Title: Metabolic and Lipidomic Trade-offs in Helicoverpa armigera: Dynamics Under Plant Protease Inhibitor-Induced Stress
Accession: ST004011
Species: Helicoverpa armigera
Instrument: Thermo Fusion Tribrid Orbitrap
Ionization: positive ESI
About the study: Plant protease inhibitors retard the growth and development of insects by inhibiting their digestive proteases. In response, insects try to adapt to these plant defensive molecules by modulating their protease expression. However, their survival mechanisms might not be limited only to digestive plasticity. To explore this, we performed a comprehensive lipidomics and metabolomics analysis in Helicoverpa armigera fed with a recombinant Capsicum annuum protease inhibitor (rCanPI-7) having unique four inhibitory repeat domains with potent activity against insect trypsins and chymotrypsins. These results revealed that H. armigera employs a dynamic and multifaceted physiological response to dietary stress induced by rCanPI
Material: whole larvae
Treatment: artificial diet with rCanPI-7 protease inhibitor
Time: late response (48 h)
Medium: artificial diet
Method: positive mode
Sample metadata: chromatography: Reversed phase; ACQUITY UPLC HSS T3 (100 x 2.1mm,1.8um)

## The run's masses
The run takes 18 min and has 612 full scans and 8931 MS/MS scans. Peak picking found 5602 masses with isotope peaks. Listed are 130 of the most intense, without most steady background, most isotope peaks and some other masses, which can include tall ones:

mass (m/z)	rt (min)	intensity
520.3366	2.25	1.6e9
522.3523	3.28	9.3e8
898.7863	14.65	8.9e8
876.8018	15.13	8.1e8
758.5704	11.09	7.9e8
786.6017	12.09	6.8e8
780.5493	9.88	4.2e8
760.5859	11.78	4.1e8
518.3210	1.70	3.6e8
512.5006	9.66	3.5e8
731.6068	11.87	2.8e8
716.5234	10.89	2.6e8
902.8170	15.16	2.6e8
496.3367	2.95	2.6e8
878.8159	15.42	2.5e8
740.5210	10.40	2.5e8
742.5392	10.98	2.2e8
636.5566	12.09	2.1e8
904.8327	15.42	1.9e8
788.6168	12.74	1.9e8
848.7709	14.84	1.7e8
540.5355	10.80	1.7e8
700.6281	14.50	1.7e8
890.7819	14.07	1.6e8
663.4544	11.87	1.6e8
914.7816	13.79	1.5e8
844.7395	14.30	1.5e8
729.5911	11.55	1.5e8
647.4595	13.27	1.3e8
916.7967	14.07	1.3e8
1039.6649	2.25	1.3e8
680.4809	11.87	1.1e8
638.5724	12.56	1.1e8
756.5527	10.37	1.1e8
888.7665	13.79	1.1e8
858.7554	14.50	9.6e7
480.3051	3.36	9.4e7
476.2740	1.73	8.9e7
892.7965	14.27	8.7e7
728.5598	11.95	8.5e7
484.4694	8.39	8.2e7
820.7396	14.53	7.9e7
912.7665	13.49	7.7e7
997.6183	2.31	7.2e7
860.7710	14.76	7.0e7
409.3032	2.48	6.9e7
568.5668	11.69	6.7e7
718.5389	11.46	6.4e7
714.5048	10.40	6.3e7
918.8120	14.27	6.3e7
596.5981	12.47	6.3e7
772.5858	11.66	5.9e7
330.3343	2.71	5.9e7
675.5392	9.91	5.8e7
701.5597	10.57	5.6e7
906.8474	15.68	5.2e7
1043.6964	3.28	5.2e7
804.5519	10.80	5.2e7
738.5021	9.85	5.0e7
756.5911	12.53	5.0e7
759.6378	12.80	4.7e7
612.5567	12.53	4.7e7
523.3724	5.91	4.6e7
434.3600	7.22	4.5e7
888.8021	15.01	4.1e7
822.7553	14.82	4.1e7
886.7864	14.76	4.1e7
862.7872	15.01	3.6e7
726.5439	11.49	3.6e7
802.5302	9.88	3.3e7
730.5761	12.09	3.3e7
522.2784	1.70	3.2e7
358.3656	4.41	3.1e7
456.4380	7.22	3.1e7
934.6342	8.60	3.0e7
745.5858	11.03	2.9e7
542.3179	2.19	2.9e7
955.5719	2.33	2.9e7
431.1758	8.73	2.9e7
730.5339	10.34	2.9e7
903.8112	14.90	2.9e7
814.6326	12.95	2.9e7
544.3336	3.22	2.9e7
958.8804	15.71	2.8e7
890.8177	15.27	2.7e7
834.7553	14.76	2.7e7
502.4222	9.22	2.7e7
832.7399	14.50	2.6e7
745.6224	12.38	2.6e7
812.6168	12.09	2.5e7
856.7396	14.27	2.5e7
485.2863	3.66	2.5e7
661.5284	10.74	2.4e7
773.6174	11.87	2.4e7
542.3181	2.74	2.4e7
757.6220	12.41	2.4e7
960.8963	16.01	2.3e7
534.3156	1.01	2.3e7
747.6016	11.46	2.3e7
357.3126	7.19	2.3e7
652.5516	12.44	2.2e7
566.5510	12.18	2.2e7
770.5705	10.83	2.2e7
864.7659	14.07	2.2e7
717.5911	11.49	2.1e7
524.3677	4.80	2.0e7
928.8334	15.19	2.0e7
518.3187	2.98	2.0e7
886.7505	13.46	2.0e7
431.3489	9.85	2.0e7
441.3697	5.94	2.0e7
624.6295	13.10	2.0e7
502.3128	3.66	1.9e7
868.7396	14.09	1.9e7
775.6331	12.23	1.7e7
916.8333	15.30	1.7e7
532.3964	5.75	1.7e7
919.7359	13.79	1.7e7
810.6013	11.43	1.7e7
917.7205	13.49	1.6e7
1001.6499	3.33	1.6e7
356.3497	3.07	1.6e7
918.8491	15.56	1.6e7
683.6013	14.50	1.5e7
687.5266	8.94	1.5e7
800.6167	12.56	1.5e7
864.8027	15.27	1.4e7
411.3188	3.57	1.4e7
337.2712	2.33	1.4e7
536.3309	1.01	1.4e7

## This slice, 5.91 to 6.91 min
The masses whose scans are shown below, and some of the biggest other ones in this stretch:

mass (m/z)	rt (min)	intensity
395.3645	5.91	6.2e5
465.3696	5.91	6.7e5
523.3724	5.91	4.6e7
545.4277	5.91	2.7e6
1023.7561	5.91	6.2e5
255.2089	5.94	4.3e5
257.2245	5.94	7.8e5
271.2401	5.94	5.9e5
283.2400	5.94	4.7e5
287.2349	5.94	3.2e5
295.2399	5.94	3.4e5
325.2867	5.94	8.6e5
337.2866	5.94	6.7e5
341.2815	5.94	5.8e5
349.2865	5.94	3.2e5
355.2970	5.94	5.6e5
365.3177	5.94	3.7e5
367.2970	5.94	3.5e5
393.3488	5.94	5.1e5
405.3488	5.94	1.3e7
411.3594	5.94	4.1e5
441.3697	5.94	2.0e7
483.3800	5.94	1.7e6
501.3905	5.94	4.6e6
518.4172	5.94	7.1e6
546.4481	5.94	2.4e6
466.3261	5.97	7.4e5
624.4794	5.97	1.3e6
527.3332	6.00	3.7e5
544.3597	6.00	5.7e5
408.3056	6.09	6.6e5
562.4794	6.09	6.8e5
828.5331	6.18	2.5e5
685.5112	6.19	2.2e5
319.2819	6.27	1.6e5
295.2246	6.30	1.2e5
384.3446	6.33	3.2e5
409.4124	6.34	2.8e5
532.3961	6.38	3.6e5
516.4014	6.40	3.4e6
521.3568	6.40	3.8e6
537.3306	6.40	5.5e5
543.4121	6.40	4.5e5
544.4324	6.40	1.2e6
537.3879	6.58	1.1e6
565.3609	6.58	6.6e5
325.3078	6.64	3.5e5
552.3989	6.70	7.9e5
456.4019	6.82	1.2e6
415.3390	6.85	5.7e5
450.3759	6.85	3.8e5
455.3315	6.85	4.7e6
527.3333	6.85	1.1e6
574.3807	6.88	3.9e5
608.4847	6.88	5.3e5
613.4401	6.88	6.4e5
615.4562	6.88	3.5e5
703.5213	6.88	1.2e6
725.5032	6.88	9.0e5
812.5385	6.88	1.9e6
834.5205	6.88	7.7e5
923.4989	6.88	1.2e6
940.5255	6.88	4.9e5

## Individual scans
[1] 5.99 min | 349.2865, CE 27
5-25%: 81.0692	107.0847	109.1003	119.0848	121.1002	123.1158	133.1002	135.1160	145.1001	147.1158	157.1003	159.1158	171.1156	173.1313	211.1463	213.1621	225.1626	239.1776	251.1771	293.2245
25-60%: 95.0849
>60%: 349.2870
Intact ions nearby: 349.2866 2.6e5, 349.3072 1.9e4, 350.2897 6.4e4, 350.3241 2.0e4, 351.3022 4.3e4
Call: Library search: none. No formula scored well. Mass differences fit C4H8 to 293.2245.

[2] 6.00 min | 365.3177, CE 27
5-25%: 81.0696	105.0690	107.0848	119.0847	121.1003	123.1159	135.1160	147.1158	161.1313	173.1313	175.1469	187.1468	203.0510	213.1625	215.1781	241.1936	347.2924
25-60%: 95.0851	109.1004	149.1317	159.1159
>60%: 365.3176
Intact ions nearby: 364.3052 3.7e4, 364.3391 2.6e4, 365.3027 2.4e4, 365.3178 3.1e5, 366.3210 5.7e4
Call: Ion formula probably C27H41+. Confidence 0.88.
Peak assignments: 81.0696 = C6H9+; 95.0851 = C7H11+; 105.0690 = C8H9+; 107.0848 = C8H11+; 109.1004 = C8H13+; 119.0847 = C9H11+; 121.1003 = C9H13+; 123.1159 = C9H15+; 135.1160 = C10H15+; 147.1158 = C11H15+; 149.1317 = C11H17+; 159.1159 = C12H15+; 161.1313 = C12H17+; 173.1313 = C13H17+; 175.1469 = C13H19+; 187.1468 = C14H19+; 213.1625 = C16H21+; 215.1781 = C16H23+; 241.1936 = C18H25+; 365.3176 = C27H41+ (precursor)

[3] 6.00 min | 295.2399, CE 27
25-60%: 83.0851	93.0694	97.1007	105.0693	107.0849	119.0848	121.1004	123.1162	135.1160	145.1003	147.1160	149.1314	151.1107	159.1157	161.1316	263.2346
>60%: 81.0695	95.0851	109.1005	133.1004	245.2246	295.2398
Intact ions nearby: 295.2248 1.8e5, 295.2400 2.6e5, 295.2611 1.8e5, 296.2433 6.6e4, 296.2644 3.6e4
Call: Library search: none. Formula candidates: C22H31+ 0.19. Fragments with one fitting formula: 147.1160 C11H15+, 123.1162 C9H15+, 97.1007 C7H13+, 95.0851 C7H11+, 93.0694 C7H9+, 83.0851 C6H11+, 81.0695 C6H9+. The spectrum may be mixed.

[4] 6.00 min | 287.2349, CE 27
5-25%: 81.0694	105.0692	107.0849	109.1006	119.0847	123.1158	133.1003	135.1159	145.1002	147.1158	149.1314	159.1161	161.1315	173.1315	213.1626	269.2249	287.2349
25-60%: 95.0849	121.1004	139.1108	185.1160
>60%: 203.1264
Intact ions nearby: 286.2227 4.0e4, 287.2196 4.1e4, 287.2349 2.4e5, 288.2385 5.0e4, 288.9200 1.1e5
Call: The ion is C20H31O+. Confidence 0.91.
Peak assignments: 81.0694 = C6H9+; 95.0849 = C7H11+; 105.0692 = C8H9+; 107.0849 = C8H11+; 109.1006 = C8H13+; 119.0847 = C9H11+; 121.1004 = C9H13+; 123.1158 = C9H15+; 133.1003 = C10H13+; 135.1159 = C10H15+; 139.1108 = C9H15O+; 145.1002 = C11H13+; 147.1158 = C11H15+; 149.1314 = C11H17+; 159.1161 = C12H15+; 161.1315 = C12H17+; 173.1315 = C13H17+; 213.1626 = C16H21+; 269.2249 = C20H29+; 287.2349 = C20H31O+ (precursor)

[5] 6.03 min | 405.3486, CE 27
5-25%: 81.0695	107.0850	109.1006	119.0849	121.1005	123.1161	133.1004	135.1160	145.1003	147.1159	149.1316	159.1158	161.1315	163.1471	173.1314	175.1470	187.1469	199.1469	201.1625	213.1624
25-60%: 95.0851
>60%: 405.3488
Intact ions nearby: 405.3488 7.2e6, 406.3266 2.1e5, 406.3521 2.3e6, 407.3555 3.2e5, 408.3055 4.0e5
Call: Ion formula probably C30H45+. Confidence 0.69.
Peak assignments: 81.0695 = C6H9+; 95.0851 = C7H11+; 107.0850 = C8H11+; 109.1006 = C8H13+; 119.0849 = C9H11+; 121.1005 = C9H13+; 123.1161 = C9H15+; 133.1004 = C10H13+; 135.1160 = C10H15+; 145.1003 = C11H13+; 147.1159 = C11H15+; 149.1316 = C11H17+; 159.1158 = C12H15+; 161.1315 = C12H17+; 163.1471 = C12H19+; 173.1314 = C13H17+; 175.1470 = C13H19+; 187.1469 = C14H19+; 199.1469 = C15H19+; 201.1625 = C15H21+; 213.1624 = C16H21+; 405.3488 = C30H45+ (precursor)

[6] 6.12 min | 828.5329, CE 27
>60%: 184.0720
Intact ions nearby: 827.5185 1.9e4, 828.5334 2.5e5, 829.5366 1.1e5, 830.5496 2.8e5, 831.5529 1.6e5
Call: [M+H]+ of C44H78NO11P; a weak lead is CCCCCC=CCC1C(=CC2OC2CCCC(=O)OC(COC(=O)CCCCCCCCCCCCCCC)COP(=O)([O-])OCC[N+](C)(C)C)C(=O)CC1O or something close to it. Confidence 0.51. Class: Glycerophospholipids.
Peak assignments: 184.0720 = C5H15NO4P+
Structure candidates for C44H78NO11P [M+H]+, most likely first: CCCCCC=CCC1C(=CC2OC2CCCC(=O)OC(COC(=O)CCCCCCCCCCCCCCC)COP(=O)([O-])OCC[N+](C)(C)C)C(=O)CC1O 42%; CCCCCCC=CCCCCCCCC(=O)OCC(COP(=O)([O-])OCC[N+](C)(C)C)OC(=O)CCCC=CCC1C(O)CC(=O)C1C=CC(O)CCCCC 4%; CCCCCCC=CCCCCCCCC(=O)OC(COC(=O)CCCC=CCC1C(O)CC(=O)C1C=CC(O)CCCCC)COP(=O)([O-])OCC[N+](C)(C)C 4%; not listed 50%

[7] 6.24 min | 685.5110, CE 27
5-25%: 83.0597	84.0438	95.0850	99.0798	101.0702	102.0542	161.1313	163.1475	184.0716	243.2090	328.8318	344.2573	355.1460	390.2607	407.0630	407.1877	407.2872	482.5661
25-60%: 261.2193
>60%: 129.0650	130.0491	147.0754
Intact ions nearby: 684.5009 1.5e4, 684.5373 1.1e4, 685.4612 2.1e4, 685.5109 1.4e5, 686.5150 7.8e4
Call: C41H69N2O6+; most likely C41H68N2O6 as [M+H]+. No structure assigned. Confidence 0.90.
Peak assignments: 83.0597 = C4H7N2+; 84.0438 = C4H6NO+; 95.0850 = C7H11+; 99.0798 = C6H11O+; 101.0702 = C4H9N2O+; 102.0542 = C4H8NO2+; 129.0650 = C5H9N2O2+; 130.0491 = C5H8NO3+; 147.0754 = C5H11N2O3+; 161.1313 = C12H17+; 163.1475 = C12H19+; 243.2090 = C18H27+; 261.2193 = C18H29O+; 344.2573 = C22H34NO2+; 390.2607 = C23H36NO4+; 407.2872 = C23H39N2O4+

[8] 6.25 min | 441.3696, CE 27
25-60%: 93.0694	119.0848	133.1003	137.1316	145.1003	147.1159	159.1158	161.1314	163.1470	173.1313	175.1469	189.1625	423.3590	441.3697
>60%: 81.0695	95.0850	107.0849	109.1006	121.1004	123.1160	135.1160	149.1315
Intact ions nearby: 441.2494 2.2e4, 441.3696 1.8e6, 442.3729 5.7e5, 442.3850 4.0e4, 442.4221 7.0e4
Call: The ion is C30H49O2+. Confidence 1.00.
Peak assignments: 81.0695 = C6H9+; 93.0694 = C7H9+; 95.0850 = C7H11+; 107.0849 = C8H11+; 109.1006 = C8H13+; 119.0848 = C9H11+; 121.1004 = C9H13+; 123.1160 = C9H15+; 133.1003 = C10H13+; 135.1160 = C10H15+; 137.1316 = C10H17+; 145.1003 = C11H13+; 147.1159 = C11H15+; 149.1315 = C11H17+; 159.1158 = C12H15+; 161.1314 = C12H17+; 163.1470 = C12H19+; 173.1313 = C13H17+; 175.1469 = C13H19+; 189.1625 = C14H21+; 423.3590 = C30H47O+; 441.3697 = C30H49O2+ (precursor)
Structure candidates for C30H48O2 [M+H]+, most likely first: allobetulone, CC1(C)CCC23CCC4(C)C(CCC5C6(C)CCC(=O)C(C)(C)C6CCC54C)C2C1OC3 8%; Betulinaldehyde, C=C(C)C1CCC2(C=O)CCC3(C)C(CCC4C5(C)CCC(O)C(C)(C)C5CCC43C)C12 4%; CC1(C)CCC23CCC4(C)C(CCC5C6(C)C(=O)CCC(C)(C)C6CCC54C)C2C1OC3 4%; C=C(C=O)C1CCC2(C)CCC3(C)C(CCC4C5(C)CCC(O)C(C)(C)C5CCC43C)C12 3%; not listed 81%

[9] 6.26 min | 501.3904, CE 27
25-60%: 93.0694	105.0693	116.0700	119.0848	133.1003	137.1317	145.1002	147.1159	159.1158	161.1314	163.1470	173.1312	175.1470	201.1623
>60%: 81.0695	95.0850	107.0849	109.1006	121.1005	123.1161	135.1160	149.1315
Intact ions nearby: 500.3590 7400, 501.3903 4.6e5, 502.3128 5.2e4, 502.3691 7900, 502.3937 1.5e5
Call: The ion is C32H53O4+. Confidence 1.00. Class: Prenol lipids.
Peak assignments: 81.0695 = C6H9+; 93.0694 = C7H9+; 95.0850 = C7H11+; 105.0693 = C8H9+; 107.0849 = C8H11+; 109.1006 = C8H13+; 119.0848 = C9H11+; 121.1005 = C9H13+; 123.1161 = C9H15+; 133.1003 = C10H13+; 135.1160 = C10H15+; 137.1317 = C10H17+; 145.1002 = C11H13+; 147.1159 = C11H15+; 149.1315 = C11H17+; 159.1158 = C12H15+; 161.1314 = C12H17+; 163.1470 = C12H19+; 173.1312 = C13H17+; 175.1470 = C13H19+; 201.1623 = C15H21+

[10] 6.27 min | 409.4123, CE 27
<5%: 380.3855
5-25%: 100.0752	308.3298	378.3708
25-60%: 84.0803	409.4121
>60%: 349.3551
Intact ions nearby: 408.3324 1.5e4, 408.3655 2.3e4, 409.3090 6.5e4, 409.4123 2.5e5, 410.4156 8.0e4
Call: The ion is C26H53N2O+. Confidence 0.95.
Peak assignments: 84.0803 = C5H10N+; 100.0752 = C5H10NO+; 308.3298 = C21H42N+; 349.3551 = C23H45N2+; 378.3708 = C25H48NO+; 380.3855 = C25H50NO+; 409.4121 = C26H53N2O+ (precursor)

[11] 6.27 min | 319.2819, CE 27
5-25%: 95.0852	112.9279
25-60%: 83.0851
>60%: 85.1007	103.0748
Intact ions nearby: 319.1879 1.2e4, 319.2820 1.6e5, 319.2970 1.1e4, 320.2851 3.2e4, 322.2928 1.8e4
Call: C18H39O4+; most likely C18H38O4 as [M+H]+. No structure assigned. Confidence 0.95.
Peak assignments: 83.0851 = C6H11+; 85.1007 = C6H13+; 95.0852 = C7H11+; 103.0748 = C5H11O2+
Structure candidates for C18H38O4 [M+H]+, most likely first: 1-[2-[2-(2-methoxyethoxy)ethoxy]ethoxy]undecane, CCCCCCCCCCCOCCOCCOCCOC 11%; not listed 89%

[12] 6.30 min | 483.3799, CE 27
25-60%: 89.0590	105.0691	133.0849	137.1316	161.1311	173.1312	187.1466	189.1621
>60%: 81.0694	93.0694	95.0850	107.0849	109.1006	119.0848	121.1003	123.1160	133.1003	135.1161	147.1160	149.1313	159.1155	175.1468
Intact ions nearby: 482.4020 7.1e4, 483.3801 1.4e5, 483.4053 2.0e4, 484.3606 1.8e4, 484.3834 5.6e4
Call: Appears at about the same time as scan 9, and together they fit one molecule, C32H52O4, as [M+H]+ there and [M+H-H2O]+ here. That would make the ion C32H51O3+.
Peak assignments: 81.0694 = C6H9+; 93.0694 = C7H9+; 95.0850 = C7H11+; 105.0691 = C8H9+; 107.0849 = C8H11+; 109.1006 = C8H13+; 119.0848 = C9H11+; 121.1003 = C9H13+; 123.1160 = C9H15+; 133.1003 = C10H13+; 135.1161 = C10H15+; 137.1316 = C10H17+; 147.1160 = C11H15+; 149.1313 = C11H17+; 159.1155 = C12H15+; 161.1311 = C12H17+; 173.1312 = C13H17+; 175.1468 = C13H19+; 187.1466 = C14H19+; 189.1621 = C14H21+

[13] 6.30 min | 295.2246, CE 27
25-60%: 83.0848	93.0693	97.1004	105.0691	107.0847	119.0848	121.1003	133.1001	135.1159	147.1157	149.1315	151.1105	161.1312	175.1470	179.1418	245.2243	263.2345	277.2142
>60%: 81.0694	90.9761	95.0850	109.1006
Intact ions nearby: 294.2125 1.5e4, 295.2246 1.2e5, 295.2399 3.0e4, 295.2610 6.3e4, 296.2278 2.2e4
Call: The ion is C18H31O3+. Confidence 1.00.
Peak assignments: 81.0694 = C6H9+; 83.0848 = C6H11+; 93.0693 = C7H9+; 95.0850 = C7H11+; 97.1004 = C7H13+; 105.0691 = C8H9+; 107.0847 = C8H11+; 109.1006 = C8H13+; 119.0848 = C9H11+; 121.1003 = C9H13+; 133.1001 = C10H13+; 135.1159 = C10H15+; 147.1157 = C11H15+; 149.1315 = C11H17+; 151.1105 = C10H15O+; 161.1312 = C12H17+; 175.1470 = C13H19+; 179.1418 = C12H19O+; 277.2142 = C18H29O2+

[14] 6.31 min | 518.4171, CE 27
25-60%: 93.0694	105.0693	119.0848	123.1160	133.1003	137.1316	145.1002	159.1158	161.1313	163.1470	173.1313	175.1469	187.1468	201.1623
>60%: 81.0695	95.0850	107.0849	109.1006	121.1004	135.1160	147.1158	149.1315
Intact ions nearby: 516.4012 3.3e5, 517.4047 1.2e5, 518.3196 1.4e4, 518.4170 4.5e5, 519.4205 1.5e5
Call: Comes out with scan 9, and together they fit one molecule, C32H52O4, as [M+H]+ there and [M+NH4]+ here. The ion is then C32H56NO4+.
Peak assignments: 81.0695 = C6H9+; 93.0694 = C7H9+; 95.0850 = C7H11+; 105.0693 = C8H9+; 107.0849 = C8H11+; 109.1006 = C8H13+; 119.0848 = C9H11+; 121.1004 = C9H13+; 123.1160 = C9H15+; 133.1003 = C10H13+; 135.1160 = C10H15+; 137.1316 = C10H17+; 145.1002 = C11H13+; 147.1158 = C11H15+; 149.1315 = C11H17+; 159.1158 = C12H15+; 161.1313 = C12H17+; 163.1470 = C12H19+; 173.1313 = C13H17+; 175.1469 = C13H19+; 187.1468 = C14H19+; 201.1623 = C15H21+

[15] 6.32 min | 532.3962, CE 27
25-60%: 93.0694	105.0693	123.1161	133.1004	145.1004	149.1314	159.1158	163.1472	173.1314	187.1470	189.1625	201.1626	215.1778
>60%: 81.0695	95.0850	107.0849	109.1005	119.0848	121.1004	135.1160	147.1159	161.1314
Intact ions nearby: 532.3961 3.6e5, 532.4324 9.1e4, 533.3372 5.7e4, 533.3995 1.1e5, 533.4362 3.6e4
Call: C32H54NO5+; most likely C32H50O5 as [M+NH4]+. No structure assigned. Confidence 0.98.
Peak assignments: 81.0695 = C6H9+; 93.0694 = C7H9+; 95.0850 = C7H11+; 105.0693 = C8H9+; 107.0849 = C8H11+; 109.1005 = C8H13+; 119.0848 = C9H11+; 121.1004 = C9H13+; 123.1161 = C9H15+; 133.1004 = C10H13+; 135.1160 = C10H15+; 145.1004 = C11H13+; 147.1159 = C11H15+; 149.1314 = C11H17+; 159.1158 = C12H15+; 161.1314 = C12H17+; 163.1472 = C12H19+; 173.1314 = C13H17+; 187.1470 = C14H19+; 189.1625 = C14H21+; 201.1626 = C15H21+; 215.1778 = C16H23+

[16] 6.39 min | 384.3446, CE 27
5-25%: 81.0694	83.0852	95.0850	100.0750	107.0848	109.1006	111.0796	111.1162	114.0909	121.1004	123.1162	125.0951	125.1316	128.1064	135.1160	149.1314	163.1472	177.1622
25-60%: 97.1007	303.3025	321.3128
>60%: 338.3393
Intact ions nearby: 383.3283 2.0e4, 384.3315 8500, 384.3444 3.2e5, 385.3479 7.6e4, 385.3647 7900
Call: C23H46NO3+; most likely C23H45NO3 as [M+H]+. No structure assigned. Confidence 0.93.
Peak assignments: 81.0694 = C6H9+; 83.0852 = C6H11+; 95.0850 = C7H11+; 97.1007 = C7H13+; 100.0750 = C5H10NO+; 107.0848 = C8H11+; 109.1006 = C8H13+; 111.0796 = C7H11O+; 111.1162 = C8H15+; 114.0909 = C6H12NO+; 121.1004 = C9H13+; 123.1162 = C9H15+; 125.0951 = C8H13O+; 125.1316 = C9H17+; 128.1064 = C7H14NO+; 135.1160 = C10H15+; 149.1314 = C11H17+; 163.1472 = C12H19+; 177.1622 = C13H21+; 303.3025 = C22H39+; 321.3128 = C22H41O+; 338.3393 = C22H44NO+
Structure candidates for C23H45NO3 [M+H]+, most likely first: 23-amino-23-oxotricosanoic acid, NC(=O)CCCCCCCCCCCCCCCCCCCCCC(=O)O 13%; not listed 87%

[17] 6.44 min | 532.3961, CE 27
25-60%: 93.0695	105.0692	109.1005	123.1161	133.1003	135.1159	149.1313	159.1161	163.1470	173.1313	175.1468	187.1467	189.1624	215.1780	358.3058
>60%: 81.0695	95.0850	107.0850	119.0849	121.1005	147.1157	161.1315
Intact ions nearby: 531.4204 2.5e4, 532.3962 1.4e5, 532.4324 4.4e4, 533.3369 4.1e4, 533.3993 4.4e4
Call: C32H54NO5+; most likely C32H50O5 as [M+NH4]+. No structure assigned. Confidence 0.98.
Peak assignments: 81.0695 = C6H9+; 93.0695 = C7H9+; 95.0850 = C7H11+; 105.0692 = C8H9+; 107.0850 = C8H11+; 109.1005 = C8H13+; 119.0849 = C9H11+; 121.1005 = C9H13+; 123.1161 = C9H15+; 133.1003 = C10H13+; 135.1159 = C10H15+; 147.1157 = C11H15+; 149.1313 = C11H17+; 159.1161 = C12H15+; 161.1315 = C12H17+; 163.1470 = C12H19+; 173.1313 = C13H17+; 175.1468 = C13H19+; 187.1467 = C14H19+; 189.1624 = C14H21+; 215.1780 = C16H23+

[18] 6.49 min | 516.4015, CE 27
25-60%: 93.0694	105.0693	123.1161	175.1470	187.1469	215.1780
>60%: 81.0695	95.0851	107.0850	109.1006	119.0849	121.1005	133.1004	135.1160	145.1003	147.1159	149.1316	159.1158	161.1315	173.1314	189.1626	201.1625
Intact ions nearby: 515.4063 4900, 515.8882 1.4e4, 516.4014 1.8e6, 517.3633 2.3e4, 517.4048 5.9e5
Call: C32H54NO4+; most likely C32H50O4 as [M+NH4]+. No structure assigned. Confidence 0.92.
Peak assignments: 81.0695 = C6H9+; 93.0694 = C7H9+; 95.0851 = C7H11+; 105.0693 = C8H9+; 107.0850 = C8H11+; 109.1006 = C8H13+; 119.0849 = C9H11+; 121.1005 = C9H13+; 123.1161 = C9H15+; 133.1004 = C10H13+; 135.1160 = C10H15+; 145.1003 = C11H13+; 147.1159 = C11H15+; 149.1316 = C11H17+; 159.1158 = C12H15+; 161.1315 = C12H17+; 173.1314 = C13H17+; 175.1470 = C13H19+; 187.1469 = C14H19+; 189.1626 = C14H21+; 201.1625 = C15H21+; 215.1780 = C16H23+

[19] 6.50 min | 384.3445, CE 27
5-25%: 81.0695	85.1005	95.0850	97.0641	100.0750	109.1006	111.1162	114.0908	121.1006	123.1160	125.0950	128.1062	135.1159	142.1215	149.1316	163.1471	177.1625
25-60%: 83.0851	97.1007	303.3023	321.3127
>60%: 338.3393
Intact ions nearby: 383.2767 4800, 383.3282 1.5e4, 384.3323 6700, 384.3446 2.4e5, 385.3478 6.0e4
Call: C23H46NO3+; most likely C23H45NO3 as [M+H]+. No structure assigned. Confidence 0.98.
Peak assignments: 81.0695 = C6H9+; 83.0851 = C6H11+; 85.1005 = C6H13+; 95.0850 = C7H11+; 97.0641 = C6H9O+; 97.1007 = C7H13+; 100.0750 = C5H10NO+; 109.1006 = C8H13+; 111.1162 = C8H15+; 114.0908 = C6H12NO+; 121.1006 = C9H13+; 123.1160 = C9H15+; 125.0950 = C8H13O+; 128.1062 = C7H14NO+; 135.1159 = C10H15+; 142.1215 = C8H16NO+; 149.1316 = C11H17+; 163.1471 = C12H19+; 177.1625 = C13H21+; 303.3023 = C22H39+; 321.3127 = C22H41O+; 338.3393 = C22H44NO+
Structure candidates for C23H45NO3 [M+H]+, most likely first: 23-amino-23-oxotricosanoic acid, NC(=O)CCCCCCCCCCCCCCCCCCCCCC(=O)O 14%; not listed 86%

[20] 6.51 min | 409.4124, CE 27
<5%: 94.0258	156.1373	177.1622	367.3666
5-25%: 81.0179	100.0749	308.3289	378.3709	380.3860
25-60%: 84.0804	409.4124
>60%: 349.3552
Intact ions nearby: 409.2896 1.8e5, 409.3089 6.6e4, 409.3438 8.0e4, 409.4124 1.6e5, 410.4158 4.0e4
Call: The ion is C26H53N2O+. Confidence 0.95.
Peak assignments: 84.0804 = C5H10N+; 100.0749 = C5H10NO+; 156.1373 = C9H18NO+; 177.1622 = C13H21+; 308.3289 = C21H42N+; 349.3552 = C23H45N2+; 367.3666 = C23H47N2O+; 378.3709 = C25H48NO+; 380.3860 = C25H50NO+; 409.4124 = C26H53N2O+ (precursor)

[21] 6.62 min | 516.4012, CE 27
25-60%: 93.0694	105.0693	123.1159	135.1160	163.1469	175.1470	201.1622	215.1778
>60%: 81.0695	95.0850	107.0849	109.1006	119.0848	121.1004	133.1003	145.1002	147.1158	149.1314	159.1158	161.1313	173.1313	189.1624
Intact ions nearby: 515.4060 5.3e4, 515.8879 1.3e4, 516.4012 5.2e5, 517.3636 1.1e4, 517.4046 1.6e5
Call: C32H54NO4+; most likely C32H50O4 as [M+NH4]+. No structure assigned. Confidence 0.92.
Peak assignments: 81.0695 = C6H9+; 93.0694 = C7H9+; 95.0850 = C7H11+; 105.0693 = C8H9+; 107.0849 = C8H11+; 109.1006 = C8H13+; 119.0848 = C9H11+; 121.1004 = C9H13+; 123.1159 = C9H15+; 133.1003 = C10H13+; 135.1160 = C10H15+; 145.1002 = C11H13+; 147.1158 = C11H15+; 149.1314 = C11H17+; 159.1158 = C12H15+; 161.1313 = C12H17+; 163.1469 = C12H19+; 173.1313 = C13H17+; 175.1470 = C13H19+; 189.1624 = C14H21+; 201.1622 = C15H21+; 215.1778 = C16H23+

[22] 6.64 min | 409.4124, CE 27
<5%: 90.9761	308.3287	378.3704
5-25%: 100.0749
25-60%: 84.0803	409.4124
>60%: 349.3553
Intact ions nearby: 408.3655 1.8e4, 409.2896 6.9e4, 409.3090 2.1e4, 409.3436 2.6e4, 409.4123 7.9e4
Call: The ion is C26H53N2O+. Confidence 0.95.
Peak assignments: 84.0803 = C5H10N+; 100.0749 = C5H10NO+; 308.3287 = C21H42N+; 349.3553 = C23H45N2+; 378.3704 = C25H48NO+; 409.4124 = C26H53N2O+ (precursor)

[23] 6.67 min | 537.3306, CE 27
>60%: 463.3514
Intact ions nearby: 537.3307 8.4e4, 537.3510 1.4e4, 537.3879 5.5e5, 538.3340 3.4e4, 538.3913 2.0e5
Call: Elutes with scan 18, and the two masses fit one molecule, C32H50O4, as [M+NH4]+ there and [M+K]+ here. The ion is then C32H50KO4+.
Peak assignments: 463.3514 = C32H47O2+

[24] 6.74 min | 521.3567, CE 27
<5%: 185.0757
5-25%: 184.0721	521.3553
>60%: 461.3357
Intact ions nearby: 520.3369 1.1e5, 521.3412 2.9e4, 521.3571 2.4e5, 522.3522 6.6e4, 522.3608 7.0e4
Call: This mass peaks at the same time as that of scan 18, and together they fit one molecule, C32H50O4, as [M+NH4]+ there and [M+Na]+ here. That would make the ion C32H50NaO4+.
Peak assignments: 461.3357 = C30H46NaO2+; 521.3553 = C32H50NaO4+ (precursor)

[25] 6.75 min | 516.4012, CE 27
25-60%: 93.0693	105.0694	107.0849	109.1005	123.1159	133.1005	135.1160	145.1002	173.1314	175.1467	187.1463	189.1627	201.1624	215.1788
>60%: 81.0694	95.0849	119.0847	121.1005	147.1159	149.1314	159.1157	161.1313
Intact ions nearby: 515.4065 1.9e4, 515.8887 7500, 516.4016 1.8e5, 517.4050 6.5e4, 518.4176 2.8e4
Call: C32H54NO4+; most likely C32H50O4 as [M+NH4]+. No structure assigned. Confidence 0.92.
Peak assignments: 81.0694 = C6H9+; 93.0693 = C7H9+; 95.0849 = C7H11+; 105.0694 = C8H9+; 107.0849 = C8H11+; 109.1005 = C8H13+; 119.0847 = C9H11+; 121.1005 = C9H13+; 123.1159 = C9H15+; 133.1005 = C10H13+; 135.1160 = C10H15+; 145.1002 = C11H13+; 147.1159 = C11H15+; 149.1314 = C11H17+; 159.1157 = C12H15+; 161.1313 = C12H17+; 173.1314 = C13H17+; 175.1467 = C13H19+; 187.1463 = C14H19+; 189.1627 = C14H21+; 201.1624 = C15H21+; 215.1788 = C16H23+

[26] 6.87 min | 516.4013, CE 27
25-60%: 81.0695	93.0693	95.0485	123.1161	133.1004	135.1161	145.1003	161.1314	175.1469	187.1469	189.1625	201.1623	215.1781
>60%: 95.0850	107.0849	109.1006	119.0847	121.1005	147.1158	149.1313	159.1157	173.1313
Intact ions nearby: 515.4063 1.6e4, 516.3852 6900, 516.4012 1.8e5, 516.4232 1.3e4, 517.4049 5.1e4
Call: The ion is C32H54NO4+. Confidence 0.99.
Peak assignments: 81.0695 = C6H9+; 93.0693 = C7H9+; 95.0485 = C6H7O+; 95.0850 = C7H11+; 107.0849 = C8H11+; 109.1006 = C8H13+; 119.0847 = C9H11+; 121.1005 = C9H13+; 123.1161 = C9H15+; 133.1004 = C10H13+; 135.1161 = C10H15+; 145.1003 = C11H13+; 147.1158 = C11H15+; 149.1313 = C11H17+; 159.1157 = C12H15+; 161.1314 = C12H17+; 173.1313 = C13H17+; 175.1469 = C13H19+; 187.1469 = C14H19+; 189.1625 = C14H21+; 201.1623 = C15H21+; 215.1781 = C16H23+

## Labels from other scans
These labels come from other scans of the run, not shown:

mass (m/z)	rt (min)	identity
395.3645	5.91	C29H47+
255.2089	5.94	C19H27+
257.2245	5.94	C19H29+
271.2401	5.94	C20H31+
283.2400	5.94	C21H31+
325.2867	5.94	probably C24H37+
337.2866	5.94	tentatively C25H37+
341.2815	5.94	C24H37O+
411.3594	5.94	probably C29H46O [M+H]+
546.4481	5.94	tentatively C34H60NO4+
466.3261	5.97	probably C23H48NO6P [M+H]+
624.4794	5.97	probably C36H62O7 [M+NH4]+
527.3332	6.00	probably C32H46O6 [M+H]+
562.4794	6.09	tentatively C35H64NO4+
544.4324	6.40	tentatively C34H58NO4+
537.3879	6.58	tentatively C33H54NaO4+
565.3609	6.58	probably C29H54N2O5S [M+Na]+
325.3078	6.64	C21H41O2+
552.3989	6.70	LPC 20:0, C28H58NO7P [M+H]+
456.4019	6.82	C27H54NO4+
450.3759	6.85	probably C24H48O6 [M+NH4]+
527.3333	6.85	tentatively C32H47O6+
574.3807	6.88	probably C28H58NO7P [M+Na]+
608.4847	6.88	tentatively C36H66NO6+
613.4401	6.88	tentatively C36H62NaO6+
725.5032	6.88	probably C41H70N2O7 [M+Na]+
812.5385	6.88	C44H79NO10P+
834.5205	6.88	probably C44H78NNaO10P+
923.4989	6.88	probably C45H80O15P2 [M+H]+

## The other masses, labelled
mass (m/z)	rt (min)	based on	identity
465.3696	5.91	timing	probably [M+H-2H2O]+ of the molecule that gives 518.4172 (C32H52O4)
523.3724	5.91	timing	probably [M+Na]+ of the molecule that gives 518.4172 (C32H52O4)
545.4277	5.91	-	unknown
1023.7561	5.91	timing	probably [2M+Na]+ of the molecule that gives 518.4172 (C32H52O4)
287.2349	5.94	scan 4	C20H31O+
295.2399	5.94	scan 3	unknown
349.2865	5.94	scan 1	unknown
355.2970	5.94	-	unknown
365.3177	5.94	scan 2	tentatively C27H41+
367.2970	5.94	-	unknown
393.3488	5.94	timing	probably [M+H-H2O]+ of the molecule that gives 411.3594 (C29H46O)
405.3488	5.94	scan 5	tentatively C30H45+
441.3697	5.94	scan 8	C30H49O2+
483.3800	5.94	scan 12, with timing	probably [M+H-H2O]+ of the molecule that gives 518.4172 (C32H52O4)
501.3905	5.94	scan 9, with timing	probably [M+H]+ of the molecule that gives 518.4172 (C32H52O4)
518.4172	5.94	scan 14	probably C32H52O4 [M+NH4]+
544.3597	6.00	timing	probably [M+NH4]+ of the molecule that gives 527.3332 (C32H46O6)
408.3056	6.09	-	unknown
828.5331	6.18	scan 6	tentatively CCCCCC=CCC1C(=CC2OC2CCCC(=O)OC(COC(=O)CCCCCCCCCCCCCCC)COP(=O)([O-])OCC[N+](C)(C)C)C(=O)CC1O or an isomer, C44H78NO11P [M+H]+
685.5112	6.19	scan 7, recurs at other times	probably C41H68N2O6 [M+H]+ (perhaps background, or a peak's tail)
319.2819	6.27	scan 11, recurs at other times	probably C18H38O4 [M+H]+ (perhaps background, or a peak's tail)
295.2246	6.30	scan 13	C18H31O3+
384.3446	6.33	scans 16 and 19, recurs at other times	probably C23H45NO3 [M+H]+ (perhaps background, or a peak's tail)
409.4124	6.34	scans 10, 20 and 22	C26H53N2O+
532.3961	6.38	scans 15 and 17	probably C32H50O5 [M+NH4]+
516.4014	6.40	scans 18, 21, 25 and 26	probably C32H50O4 [M+NH4]+
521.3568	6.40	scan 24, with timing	probably [M+Na]+ of the molecule that gives 516.4014 (C32H50O4)
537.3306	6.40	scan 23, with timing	probably [M+K]+ of the molecule that gives 516.4014 (C32H50O4)
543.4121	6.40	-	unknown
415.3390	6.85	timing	probably [M+H-H2O]+ of the molecule that gives 450.3759 (C24H48O6)
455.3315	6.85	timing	probably [M+Na]+ of the molecule that gives 450.3759 (C24H48O6)
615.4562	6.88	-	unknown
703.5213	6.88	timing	probably [M+H]+ of the molecule that gives 725.5032 (C41H70N2O7)
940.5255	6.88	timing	probably [M+NH4]+ of the molecule that gives 923.4989 (C45H80O15P2)

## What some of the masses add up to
- At 5.94 min, 6 masses probably come from one molecule, C32H52O4: 518.4172 [M+NH4]+, 501.3905 [M+H]+, 523.3724 [M+Na]+, 483.3800 [M+H-H2O]+, 465.3696 [M+H-2H2O]+ and 1023.7561 [2M+Na]+.
- At 5.94 min, 2 masses probably come from one molecule, C29H46O: 411.3594 [M+H]+ and 393.3488 [M+H-H2O]+.
- At 6.00 min, 2 masses probably come from one molecule, C32H46O6: 527.3332 [M+H]+ and 544.3597 [M+NH4]+.
- At 6.40 min, 3 masses probably come from one molecule, C32H50O4: 516.4014 [M+NH4]+, 521.3568 [M+Na]+ and 537.3306 [M+K]+.
- At 6.85 min, 3 masses probably come from one molecule, C24H48O6: 450.3759 [M+NH4]+, 455.3315 [M+Na]+ and 415.3390 [M+H-H2O]+.
- At 6.88 min, 2 masses probably come from one molecule, C45H80O15P2: 923.4989 [M+H]+ and 940.5255 [M+NH4]+.
- At 6.88 min, 2 masses probably come from one molecule, C41H70N2O7: 725.5032 [M+Na]+ and 703.5213 [M+H]+.